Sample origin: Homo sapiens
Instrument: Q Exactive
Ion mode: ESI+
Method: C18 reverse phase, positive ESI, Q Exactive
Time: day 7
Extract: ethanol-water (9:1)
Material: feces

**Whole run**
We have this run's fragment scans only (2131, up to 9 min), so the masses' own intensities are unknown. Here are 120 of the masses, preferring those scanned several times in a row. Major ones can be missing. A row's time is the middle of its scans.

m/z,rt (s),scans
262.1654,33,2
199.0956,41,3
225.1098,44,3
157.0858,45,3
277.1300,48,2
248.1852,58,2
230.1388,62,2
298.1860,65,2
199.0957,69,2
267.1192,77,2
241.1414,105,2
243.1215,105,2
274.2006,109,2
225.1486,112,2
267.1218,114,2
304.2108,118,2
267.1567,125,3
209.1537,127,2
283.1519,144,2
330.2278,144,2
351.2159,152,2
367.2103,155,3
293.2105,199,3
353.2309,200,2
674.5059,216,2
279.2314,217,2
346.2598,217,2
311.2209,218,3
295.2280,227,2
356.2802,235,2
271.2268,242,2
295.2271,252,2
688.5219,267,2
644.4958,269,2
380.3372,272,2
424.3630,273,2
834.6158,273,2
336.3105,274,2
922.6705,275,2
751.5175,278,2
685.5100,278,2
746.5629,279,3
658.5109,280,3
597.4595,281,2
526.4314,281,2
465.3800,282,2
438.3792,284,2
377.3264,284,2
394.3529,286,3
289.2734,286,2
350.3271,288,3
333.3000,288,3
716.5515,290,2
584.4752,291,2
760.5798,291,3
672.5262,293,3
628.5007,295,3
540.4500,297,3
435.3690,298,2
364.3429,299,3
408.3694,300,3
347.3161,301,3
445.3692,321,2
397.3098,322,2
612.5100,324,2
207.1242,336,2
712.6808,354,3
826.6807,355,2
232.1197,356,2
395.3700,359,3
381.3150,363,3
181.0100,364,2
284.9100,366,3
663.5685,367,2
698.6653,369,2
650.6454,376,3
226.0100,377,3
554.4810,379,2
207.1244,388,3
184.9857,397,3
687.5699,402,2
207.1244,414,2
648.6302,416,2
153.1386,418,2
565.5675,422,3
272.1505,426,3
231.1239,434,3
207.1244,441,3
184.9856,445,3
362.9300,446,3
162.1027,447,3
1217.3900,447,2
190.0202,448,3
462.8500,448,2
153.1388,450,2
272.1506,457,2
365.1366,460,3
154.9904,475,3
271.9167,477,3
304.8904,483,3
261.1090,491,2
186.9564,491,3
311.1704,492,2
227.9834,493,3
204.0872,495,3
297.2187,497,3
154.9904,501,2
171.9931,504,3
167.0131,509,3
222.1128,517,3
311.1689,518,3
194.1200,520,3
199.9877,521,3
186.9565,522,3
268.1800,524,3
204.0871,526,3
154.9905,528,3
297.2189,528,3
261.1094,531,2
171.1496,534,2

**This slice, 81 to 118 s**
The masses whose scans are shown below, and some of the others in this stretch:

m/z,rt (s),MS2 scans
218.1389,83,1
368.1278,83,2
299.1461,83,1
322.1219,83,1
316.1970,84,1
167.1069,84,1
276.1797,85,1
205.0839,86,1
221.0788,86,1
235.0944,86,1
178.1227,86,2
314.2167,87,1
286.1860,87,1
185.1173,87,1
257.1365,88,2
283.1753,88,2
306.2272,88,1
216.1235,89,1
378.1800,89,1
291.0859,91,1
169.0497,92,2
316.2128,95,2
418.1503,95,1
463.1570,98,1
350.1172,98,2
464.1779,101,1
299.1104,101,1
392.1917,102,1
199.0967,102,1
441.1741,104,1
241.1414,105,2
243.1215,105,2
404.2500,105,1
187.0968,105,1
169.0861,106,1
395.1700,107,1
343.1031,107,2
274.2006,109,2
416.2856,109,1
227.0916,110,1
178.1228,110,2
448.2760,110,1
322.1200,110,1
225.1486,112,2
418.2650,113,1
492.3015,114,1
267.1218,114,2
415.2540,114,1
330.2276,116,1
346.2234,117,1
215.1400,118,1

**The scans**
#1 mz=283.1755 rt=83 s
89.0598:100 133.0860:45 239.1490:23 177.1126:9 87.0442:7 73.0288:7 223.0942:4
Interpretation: Level 2: Hexaethylene glycol | C12H26O7 | [M+H]+ | OCCOCCOCCOCCOCCOCCO.
Peak assignments:
m/z 239.1490 C10H23O6+ (loss of C2H4O)
m/z 177.1126 C8H17O4+
m/z 133.0860 C6H13O3+
m/z 89.0598 C4H9O2+
m/z 87.0442 C4H7O2+

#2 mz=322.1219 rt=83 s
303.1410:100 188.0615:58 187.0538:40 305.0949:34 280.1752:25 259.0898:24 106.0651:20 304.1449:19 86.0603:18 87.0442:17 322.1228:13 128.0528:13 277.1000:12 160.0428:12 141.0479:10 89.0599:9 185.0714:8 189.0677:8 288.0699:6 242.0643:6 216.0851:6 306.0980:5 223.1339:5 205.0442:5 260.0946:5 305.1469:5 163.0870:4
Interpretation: Precursor loses NH3 to 305.0949, CH3NO to 277.1000. By mass alone: 106.0651 C7H8N+, 89.0599 C4H9O2+, 87.0442 C4H7O2+, 86.0603 C4H8NO+.

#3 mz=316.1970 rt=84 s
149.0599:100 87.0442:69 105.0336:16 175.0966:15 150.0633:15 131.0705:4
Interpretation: Tentative composition C12H30NO8+. This ion alone may not settle the call. Confidence 0.73.
Peak assignments:
m/z 149.0599 C9H9O2+
m/z 131.0705 C6H11O3+
m/z 105.0336 C7H5O+
m/z 87.0442 C4H7O2+

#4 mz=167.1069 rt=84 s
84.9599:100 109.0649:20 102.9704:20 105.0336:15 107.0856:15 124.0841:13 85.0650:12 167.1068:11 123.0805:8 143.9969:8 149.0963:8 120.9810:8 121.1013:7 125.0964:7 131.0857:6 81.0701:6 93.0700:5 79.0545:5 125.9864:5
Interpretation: Likely formula C10H14O2 ([M+H]+, ion C10H15O2+). Much of the strong signal is not assigned to this ion.

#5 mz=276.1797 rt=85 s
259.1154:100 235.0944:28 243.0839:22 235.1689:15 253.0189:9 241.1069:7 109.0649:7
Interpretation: Composition C13H26NO5+; not identified further. This scan alone may not settle the call. Much of the strong signal is not assigned to this ion.

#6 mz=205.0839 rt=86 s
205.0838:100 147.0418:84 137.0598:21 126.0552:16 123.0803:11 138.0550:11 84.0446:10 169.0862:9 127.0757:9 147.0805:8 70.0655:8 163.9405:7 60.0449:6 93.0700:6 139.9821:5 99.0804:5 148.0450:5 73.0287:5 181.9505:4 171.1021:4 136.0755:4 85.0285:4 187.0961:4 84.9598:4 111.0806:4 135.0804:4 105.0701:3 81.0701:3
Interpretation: Tentative composition C10H14NaO3+. Confidence 0.65.
Ranked candidates for C10H14O3 [M+Na]+:
2,2,6-trimethyl-7,7a-dihydro-3aH-1,3-benzodioxol-4-one, CC1=CC(=O)C2OC(C)(C)OC2C1: 5%
2,2-dimethyl-4,4a,8,8a-tetrahydro-1,3-benzodioxin-5-one, CC1(C)OCC2C(=O)C=CCC2O1: 4%
2,2,3a-trimethyl-4,7a-dihydro-1,3-benzodioxol-5-one, CC1(C)OC2C=CC(=O)CC2(C)O1: 3%
not listed: 88%
Peak assignments:
m/z 205.0838 C10H14NaO3+ precursor
m/z 169.0862 C9H13O3+ (loss of CHNa)
m/z 147.0805 C10H11O+
m/z 147.0418 C7H8NaO2+ (loss of C3H6O)
m/z 137.0598 C8H9O2+ (loss of C2H5NaO)
m/z 135.0804 C9H11O+ (loss of CH3NaO2)
m/z 127.0757 C7H11O2+ (loss of C3H3NaO)
m/z 123.0803 C8H11O+ (loss of C2H3NaO2)
m/z 111.0806 C7H11O+ (loss of C3H3NaO2)
m/z 105.0701 C8H9+
m/z 99.0804 C6H11O+
m/z 93.0700 C7H9+
m/z 85.0285 C4H5O2+
m/z 81.0701 C6H9+
m/z 73.0287 C3H5O2+

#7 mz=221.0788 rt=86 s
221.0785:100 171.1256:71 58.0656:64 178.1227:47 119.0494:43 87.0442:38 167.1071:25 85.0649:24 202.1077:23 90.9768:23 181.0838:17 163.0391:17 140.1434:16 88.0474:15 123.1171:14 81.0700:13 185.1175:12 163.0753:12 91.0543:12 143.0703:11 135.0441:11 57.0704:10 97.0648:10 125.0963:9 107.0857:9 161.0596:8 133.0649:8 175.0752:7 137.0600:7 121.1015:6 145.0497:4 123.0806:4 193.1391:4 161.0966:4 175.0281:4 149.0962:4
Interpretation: Likely formula C10H14O4 ([M+Na]+, ion C10H14NaO4+).

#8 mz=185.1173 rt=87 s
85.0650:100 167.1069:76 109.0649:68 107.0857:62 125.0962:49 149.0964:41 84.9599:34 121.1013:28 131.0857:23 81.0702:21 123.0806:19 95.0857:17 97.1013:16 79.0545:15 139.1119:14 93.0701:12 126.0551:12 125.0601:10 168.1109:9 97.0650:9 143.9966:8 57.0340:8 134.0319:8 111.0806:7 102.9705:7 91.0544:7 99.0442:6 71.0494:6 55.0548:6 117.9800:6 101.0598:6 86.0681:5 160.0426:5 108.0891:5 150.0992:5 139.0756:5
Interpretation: Composition C10H17O3+; not identified further. Confidence 0.99.
Peak assignments:
m/z 167.1069 C10H15O2+ (loss of H2O)
m/z 149.0964 C10H13O+ (loss of 2 H2O)
m/z 139.1119 C9H15O+ (loss of CH2O2)
m/z 139.0756 C8H11O2+ (loss of C2H6O)
m/z 131.0857 C10H11+ (loss of 3 H2O)
m/z 125.0962 C8H13O+ (loss of C2H4O2)
m/z 125.0601 C7H9O2+ (loss of C3H8O)
m/z 123.0806 C8H11O+ (loss of C2H6O2)
m/z 121.1013 C9H13+ (loss of CH2O2 + H2O)
m/z 111.0806 C7H11O+ (loss of C3H6O2)
m/z 109.0649 C7H9O+ (loss of C3H8O2)
m/z 107.0857 C8H11+ (loss of C2H6O3)
m/z 101.0598 C5H9O2+ (loss of C5H8O)
m/z 99.0442 C5H7O2+ (loss of C5H10O)
m/z 97.1013 C7H13+ (loss of C3H4O3)
m/z 97.0650 C6H9O+ (loss of C4H8O2)
m/z 95.0857 C7H11+ (loss of C3H6O3)
m/z 93.0701 C7H9+ (loss of C3H8O3)
m/z 91.0544 C7H7+
m/z 85.0650 C5H9O+
m/z 81.0702 C6H9+
m/z 79.0545 C6H7+
m/z 71.0494 C4H7O+
m/z 57.0340 C3H5O+
m/z 55.0548 C4H7+

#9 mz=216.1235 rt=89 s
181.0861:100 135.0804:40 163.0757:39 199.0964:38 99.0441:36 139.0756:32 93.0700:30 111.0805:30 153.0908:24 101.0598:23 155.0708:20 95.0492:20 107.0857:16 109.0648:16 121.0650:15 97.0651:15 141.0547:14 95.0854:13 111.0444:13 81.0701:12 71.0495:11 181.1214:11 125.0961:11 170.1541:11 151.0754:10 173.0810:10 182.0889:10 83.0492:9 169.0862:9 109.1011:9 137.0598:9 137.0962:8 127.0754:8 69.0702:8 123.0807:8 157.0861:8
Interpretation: Elutes with scan 7, and together they fit one molecule, C10H14O4, as [M+Na]+ there and [M+NH4]+ here. The ion is then C10H18NO4+.
Peak assignments:
m/z 199.0964 C10H15O4+ (loss of NH3)
m/z 181.0861 C10H13O3+ (loss of H2O + NH3)
m/z 173.0810 C8H13O4+ (loss of C2H5N)
m/z 169.0862 C9H13O3+ (loss of CH5NO)
m/z 163.0757 C10H11O2+ (loss of 2 H2O + NH3)
m/z 157.0861 C8H13O3+ (loss of C2H5NO)
m/z 155.0708 C8H11O3+ (loss of C2H7NO)
m/z 153.0908 C9H13O2+ (loss of CH5NO2)
m/z 151.0754 C9H11O2+
m/z 141.0547 C7H9O3+ (loss of C3H9NO)
m/z 139.0756 C8H11O2+ (loss of C2H7NO2)
m/z 137.0962 C9H13O+ (loss of CH5NO3)
m/z 137.0598 C8H9O2+
m/z 135.0804 C9H11O+
m/z 127.0754 C7H11O2+ (loss of C3H7NO2)
m/z 125.0961 C8H13O+ (loss of C2H5NO3)
m/z 123.0807 C8H11O+ (loss of C2H7NO3)
m/z 121.0650 C8H9O+
m/z 111.0805 C7H11O+
m/z 111.0444 C6H7O2+
m/z 109.1011 C8H13+
m/z 109.0648 C7H9O+
m/z 107.0857 C8H11+
m/z 101.0598 C5H9O2+
m/z 99.0441 C5H7O2+
m/z 97.0651 C6H9O+
m/z 95.0854 C7H11+
m/z 95.0492 C6H7O+
m/z 93.0700 C7H9+
m/z 83.0492 C5H7O+
m/z 81.0701 C6H9+
m/z 71.0495 C4H7O+
m/z 69.0702 C5H9+

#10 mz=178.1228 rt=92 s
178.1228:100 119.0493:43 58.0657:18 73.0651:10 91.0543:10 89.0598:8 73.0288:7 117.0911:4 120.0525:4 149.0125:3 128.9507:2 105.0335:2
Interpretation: Composition C11H16NO+; not identified further. Confidence 1.00.
Ranked candidates for C11H16NO [M]+:
(3-formylphenyl)methyl-trimethylazanium, C[N+](C)(C)Cc1cccc(C=O)c1: 34%
(2-formylphenyl)methyl-trimethylazanium, C[N+](C)(C)Cc1ccccc1C=O: 27%
trimethyl(phenacyl)azanium, C[N+](C)(C)CC(=O)c1ccccc1: 16%
(4-formylphenyl)methyl-trimethylazanium, C[N+](C)(C)Cc1ccc(C=O)cc1: 4%
not listed: 19%
Peak assignments:
m/z 178.1228 C11H16NO+ precursor
m/z 119.0493 C8H7O+ (loss of C3H9N)
m/z 105.0335 C7H5O+ (loss of C4H11N)
m/z 91.0543 C7H7+ (loss of C4H9NO)
m/z 73.0651 C4H9O+
m/z 58.0657 C3H8N+

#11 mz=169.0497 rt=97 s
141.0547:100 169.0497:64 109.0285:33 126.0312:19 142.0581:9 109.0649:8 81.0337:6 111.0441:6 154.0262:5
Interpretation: Composition C8H9O4+; not identified further. Confidence 1.00.
Peak assignments:
m/z 169.0497 C8H9O4+ precursor
m/z 141.0547 C7H9O3+ (loss of CO)
m/z 126.0312 C6H6O3+•
m/z 111.0441 C6H7O2+ (loss of C2H2O2)
m/z 109.0285 C6H5O2+ (loss of C2H4O2)
m/z 81.0337 C5H5O+ (loss of C3H4O3)

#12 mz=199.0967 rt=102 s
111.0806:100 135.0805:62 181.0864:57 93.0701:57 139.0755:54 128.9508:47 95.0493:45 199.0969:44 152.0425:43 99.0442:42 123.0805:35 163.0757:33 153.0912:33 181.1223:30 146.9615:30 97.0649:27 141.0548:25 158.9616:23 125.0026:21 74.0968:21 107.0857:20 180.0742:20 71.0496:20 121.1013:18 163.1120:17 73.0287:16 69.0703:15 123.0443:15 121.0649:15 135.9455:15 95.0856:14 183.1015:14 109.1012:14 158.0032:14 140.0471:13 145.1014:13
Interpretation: Composition C10H15O4+; not identified further. Confidence 1.00.
Peak assignments:
m/z 199.0969 C10H15O4+ precursor
m/z 181.0864 C10H13O3+ (loss of H2O)
m/z 163.0757 C10H11O2+ (loss of 2 H2O)
m/z 153.0912 C9H13O2+ (loss of CH2O2)
m/z 141.0548 C7H9O3+ (loss of C3H6O)
m/z 140.0471 C7H8O3+•
m/z 139.0755 C8H11O2+ (loss of C2H4O2)
m/z 135.0805 C9H11O+ (loss of CH2O2 + H2O)
m/z 123.0805 C8H11O+ (loss of C2H4O3)
m/z 123.0443 C7H7O2+ (loss of C3H8O2)
m/z 121.1013 C9H13+ (loss of CH2O4)
m/z 121.0649 C8H9O+ (loss of C2H6O3)
m/z 111.0806 C7H11O+ (loss of C3H4O3)
m/z 109.1012 C8H13+ (loss of C2H2O4)
m/z 107.0857 C8H11+ (loss of C2H4O4)
m/z 99.0442 C5H7O2+
m/z 97.0649 C6H9O+
m/z 95.0856 C7H11+
m/z 95.0493 C6H7O+
m/z 93.0701 C7H9+
m/z 73.0287 C3H5O2+
m/z 71.0496 C4H7O+
m/z 69.0703 C5H9+

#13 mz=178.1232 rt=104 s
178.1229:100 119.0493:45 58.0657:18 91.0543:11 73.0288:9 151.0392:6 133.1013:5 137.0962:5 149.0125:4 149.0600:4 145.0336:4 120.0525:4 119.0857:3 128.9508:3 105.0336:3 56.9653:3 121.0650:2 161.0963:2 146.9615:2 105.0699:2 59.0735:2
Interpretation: Composition C11H16NO+; not identified further. Confidence 1.00.
Ranked candidates for C11H16NO [M]+:
(2-formylphenyl)methyl-trimethylazanium, C[N+](C)(C)Cc1ccccc1C=O: 16%
trimethyl(phenacyl)azanium, C[N+](C)(C)CC(=O)c1ccccc1: 9%
(3-formylphenyl)methyl-trimethylazanium, C[N+](C)(C)Cc1cccc(C=O)c1: 6%
not listed: 69%
Peak assignments:
m/z 178.1229 C11H16NO+ precursor
m/z 161.0963 C11H13O+ (loss of NH3)
m/z 137.0962 C9H13O+ (loss of C2H3N)
m/z 133.1013 C10H13+ (loss of CH3NO)
m/z 121.0650 C8H9O+ (loss of C3H7N)
m/z 119.0857 C9H11+ (loss of C2H5NO)
m/z 119.0493 C8H7O+ (loss of C3H9N)
m/z 105.0699 C8H9+ (loss of C3H7NO)
m/z 105.0336 C7H5O+ (loss of C4H11N)
m/z 91.0543 C7H7+ (loss of C4H9NO)
m/z 58.0657 C3H8N+

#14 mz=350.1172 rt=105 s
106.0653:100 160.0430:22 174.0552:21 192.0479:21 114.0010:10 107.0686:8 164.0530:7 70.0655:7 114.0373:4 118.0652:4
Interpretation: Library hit: Ampicillin; C16H19N3O4S; [M+H]+; N(C(=O)C(N)c1ccccc1)C1C(=O)N2C1SC(C)(C)C2C(=O)O.
Peak assignments:
m/z 192.0479 C10H10NOS+
m/z 174.0552 C10H8NO2+
m/z 164.0530 C9H10NS+
m/z 160.0430 C6H10NO2S+
m/z 118.0652 C8H8N+
m/z 114.0373 C5H8NS+
m/z 114.0010 C4H4NOS+
m/z 106.0653 C7H8N+
m/z 70.0655 C4H8N+

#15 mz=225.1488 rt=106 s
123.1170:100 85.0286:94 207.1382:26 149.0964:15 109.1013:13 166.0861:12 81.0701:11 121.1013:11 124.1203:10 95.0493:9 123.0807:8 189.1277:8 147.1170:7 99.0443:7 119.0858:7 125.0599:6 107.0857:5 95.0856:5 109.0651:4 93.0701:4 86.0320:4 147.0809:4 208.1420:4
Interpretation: Composition C13H21O3+; not identified further. Confidence 1.00.
Peak assignments:
m/z 207.1382 C13H19O2+ (loss of H2O)
m/z 189.1277 C13H17O+ (loss of 2 H2O)
m/z 149.0964 C10H13O+ (loss of C3H8O2)
m/z 147.1170 C11H15+ (loss of C2H6O3)
m/z 147.0809 C10H11O+
m/z 125.0599 C7H9O2+
m/z 123.1170 C9H15+
m/z 123.0807 C8H11O+
m/z 121.1013 C9H13+
m/z 119.0858 C9H11+
m/z 109.1013 C8H13+
m/z 109.0651 C7H9O+
m/z 107.0857 C8H11+
m/z 99.0443 C5H7O2+
m/z 95.0856 C7H11+
m/z 95.0493 C6H7O+
m/z 93.0701 C7H9+
m/z 85.0286 C4H5O2+
m/z 81.0701 C6H9+

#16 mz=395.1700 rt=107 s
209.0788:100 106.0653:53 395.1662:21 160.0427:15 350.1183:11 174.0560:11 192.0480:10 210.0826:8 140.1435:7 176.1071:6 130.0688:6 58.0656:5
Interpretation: Tentative composition C21H23N4O4+. Confidence 0.51.
Peak assignments:
m/z 209.0788 C9H11N3O3+•
m/z 176.1071 C11H14NO+
m/z 174.0560 C10H8NO2+
m/z 106.0653 C7H8N+
m/z 58.0656 C3H8N+

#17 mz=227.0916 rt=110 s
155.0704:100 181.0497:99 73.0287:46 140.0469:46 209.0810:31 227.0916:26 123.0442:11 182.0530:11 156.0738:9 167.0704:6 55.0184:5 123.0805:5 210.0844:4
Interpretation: Likely formula C11H14O5 ([M+H]+, ion C11H15O5+). Confidence 0.99.
Ranked candidates for C11H14O5 [M+H]+:
COc1cc(C(=O)CCO)cc(OC)c1O: 44%
COc1cc(C(=O)CCO)cc(CO)c1O: 3%
not listed: 53%
Peak assignments:
m/z 227.0916 C11H15O5+ precursor
m/z 209.0810 C11H13O4+ (loss of H2O)
m/z 181.0497 C9H9O4+ (loss of C2H6O)
m/z 167.0704 C9H11O3+ (loss of C2H4O2)
m/z 155.0704 C8H11O3+ (loss of C3H4O2)
m/z 140.0469 C7H8O3+•
m/z 123.0805 C8H11O+
m/z 123.0442 C7H7O2+
m/z 73.0287 C3H5O2+
m/z 55.0184 C3H3O+

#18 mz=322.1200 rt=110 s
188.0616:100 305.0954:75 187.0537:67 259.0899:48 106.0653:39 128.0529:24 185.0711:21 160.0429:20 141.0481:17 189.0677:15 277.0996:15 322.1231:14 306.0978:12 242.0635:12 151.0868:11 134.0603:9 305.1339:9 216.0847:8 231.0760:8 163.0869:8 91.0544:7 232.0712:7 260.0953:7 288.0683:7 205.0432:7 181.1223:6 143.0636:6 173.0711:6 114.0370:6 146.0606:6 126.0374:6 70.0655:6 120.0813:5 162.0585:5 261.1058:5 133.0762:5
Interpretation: Precursor loses CH3NO to 277.0996. By mass alone: 151.0868 C8H11N2O+, 120.0813 C8H10N+, 106.0653 C7H8N+, 91.0544 C7H7+, 70.0655 C4H8N+.

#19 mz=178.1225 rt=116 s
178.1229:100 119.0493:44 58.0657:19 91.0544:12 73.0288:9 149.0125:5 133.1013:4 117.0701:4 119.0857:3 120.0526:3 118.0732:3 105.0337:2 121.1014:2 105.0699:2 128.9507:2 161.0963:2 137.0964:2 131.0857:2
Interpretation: Composition C11H16NO+; not identified further. Confidence 1.00.
Ranked candidates for C11H16NO [M]+:
(2-formylphenyl)methyl-trimethylazanium, C[N+](C)(C)Cc1ccccc1C=O: 16%
trimethyl(phenacyl)azanium, C[N+](C)(C)CC(=O)c1ccccc1: 9%
(3-formylphenyl)methyl-trimethylazanium, C[N+](C)(C)Cc1cccc(C=O)c1: 6%
not listed: 69%
Peak assignments:
m/z 178.1229 C11H16NO+ precursor
m/z 161.0963 C11H13O+ (loss of NH3)
m/z 137.0964 C9H13O+ (loss of C2H3N)
m/z 133.1013 C10H13+ (loss of CH3NO)
m/z 131.0857 C10H11+ (loss of CH5NO)
m/z 121.1014 C9H13+ (loss of C2H3NO)
m/z 119.0857 C9H11+ (loss of C2H5NO)
m/z 119.0493 C8H7O+ (loss of C3H9N)
m/z 117.0701 C9H9+ (loss of C2H7NO)
m/z 105.0699 C8H9+ (loss of C3H7NO)
m/z 105.0337 C7H5O+ (loss of C4H11N)
m/z 91.0544 C7H7+ (loss of C4H9NO)
m/z 58.0657 C3H8N+

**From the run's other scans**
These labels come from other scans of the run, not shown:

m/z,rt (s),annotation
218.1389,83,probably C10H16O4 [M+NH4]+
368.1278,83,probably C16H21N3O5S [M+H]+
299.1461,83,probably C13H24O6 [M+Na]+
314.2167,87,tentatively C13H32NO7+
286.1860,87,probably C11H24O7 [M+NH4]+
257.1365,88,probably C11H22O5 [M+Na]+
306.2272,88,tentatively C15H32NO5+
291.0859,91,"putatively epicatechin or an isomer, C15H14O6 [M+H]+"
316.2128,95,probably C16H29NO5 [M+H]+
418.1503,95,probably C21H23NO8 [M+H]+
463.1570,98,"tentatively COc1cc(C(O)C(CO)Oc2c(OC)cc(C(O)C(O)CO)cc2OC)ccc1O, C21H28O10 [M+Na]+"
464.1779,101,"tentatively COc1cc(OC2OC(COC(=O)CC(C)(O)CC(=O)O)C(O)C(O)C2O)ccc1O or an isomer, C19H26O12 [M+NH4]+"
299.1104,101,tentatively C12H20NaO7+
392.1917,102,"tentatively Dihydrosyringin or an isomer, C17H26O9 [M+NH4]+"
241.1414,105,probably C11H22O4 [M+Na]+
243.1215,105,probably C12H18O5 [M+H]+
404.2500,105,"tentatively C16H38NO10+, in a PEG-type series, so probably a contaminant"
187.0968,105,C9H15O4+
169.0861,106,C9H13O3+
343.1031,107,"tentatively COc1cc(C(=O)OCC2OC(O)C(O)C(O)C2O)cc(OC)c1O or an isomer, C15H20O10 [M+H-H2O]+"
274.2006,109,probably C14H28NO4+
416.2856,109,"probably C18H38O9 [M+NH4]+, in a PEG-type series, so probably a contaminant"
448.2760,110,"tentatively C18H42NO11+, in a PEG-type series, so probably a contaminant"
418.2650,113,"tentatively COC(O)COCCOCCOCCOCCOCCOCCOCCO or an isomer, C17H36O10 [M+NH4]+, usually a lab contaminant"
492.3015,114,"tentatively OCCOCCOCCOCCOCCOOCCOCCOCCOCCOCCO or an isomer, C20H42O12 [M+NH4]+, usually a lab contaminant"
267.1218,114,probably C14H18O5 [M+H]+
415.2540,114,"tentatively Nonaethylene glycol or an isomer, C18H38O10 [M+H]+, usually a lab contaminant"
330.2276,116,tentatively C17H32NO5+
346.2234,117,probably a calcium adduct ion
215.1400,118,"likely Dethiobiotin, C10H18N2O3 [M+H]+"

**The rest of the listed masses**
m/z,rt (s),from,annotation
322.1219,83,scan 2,unassigned
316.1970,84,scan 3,"tentatively C12H30NO8+, in a PEG-type series, so probably a contaminant"
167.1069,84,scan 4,probably C10H14O2 [M+H]+ (the spectrum may be mixed)
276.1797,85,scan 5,probably C13H26NO5+ (the spectrum may be mixed)
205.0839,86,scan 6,tentatively C10H14NaO3+
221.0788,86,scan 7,probably C10H14O4 [M+Na]+
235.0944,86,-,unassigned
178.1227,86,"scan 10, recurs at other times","C11H16NO+ (perhaps background, or a peak's tail)"
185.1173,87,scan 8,C10H17O3+
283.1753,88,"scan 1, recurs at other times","putatively Hexaethylene glycol, C12H26O7 [M+H]+, usually a lab contaminant (perhaps background, or a peak's tail)"
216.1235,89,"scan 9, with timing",probably [M+NH4]+ of the molecule that gives 221.0788 (C10H14O4)
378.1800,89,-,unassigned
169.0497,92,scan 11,C8H9O4+
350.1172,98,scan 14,"putatively Ampicillin, C16H19N3O4S [M+H]+"
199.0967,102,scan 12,C10H15O4+
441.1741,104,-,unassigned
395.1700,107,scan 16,tentatively C21H23N4O4+
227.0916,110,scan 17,probably C11H14O5 [M+H]+
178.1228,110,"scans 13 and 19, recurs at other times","C11H16NO+ (perhaps background, or a peak's tail)"
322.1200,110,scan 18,unassigned
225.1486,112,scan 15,C13H21O3+

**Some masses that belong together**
- At 86 s, 2 masses probably come from one molecule, C10H14O4: 221.0788 [M+Na]+ and 216.1235 [M+NH4]+.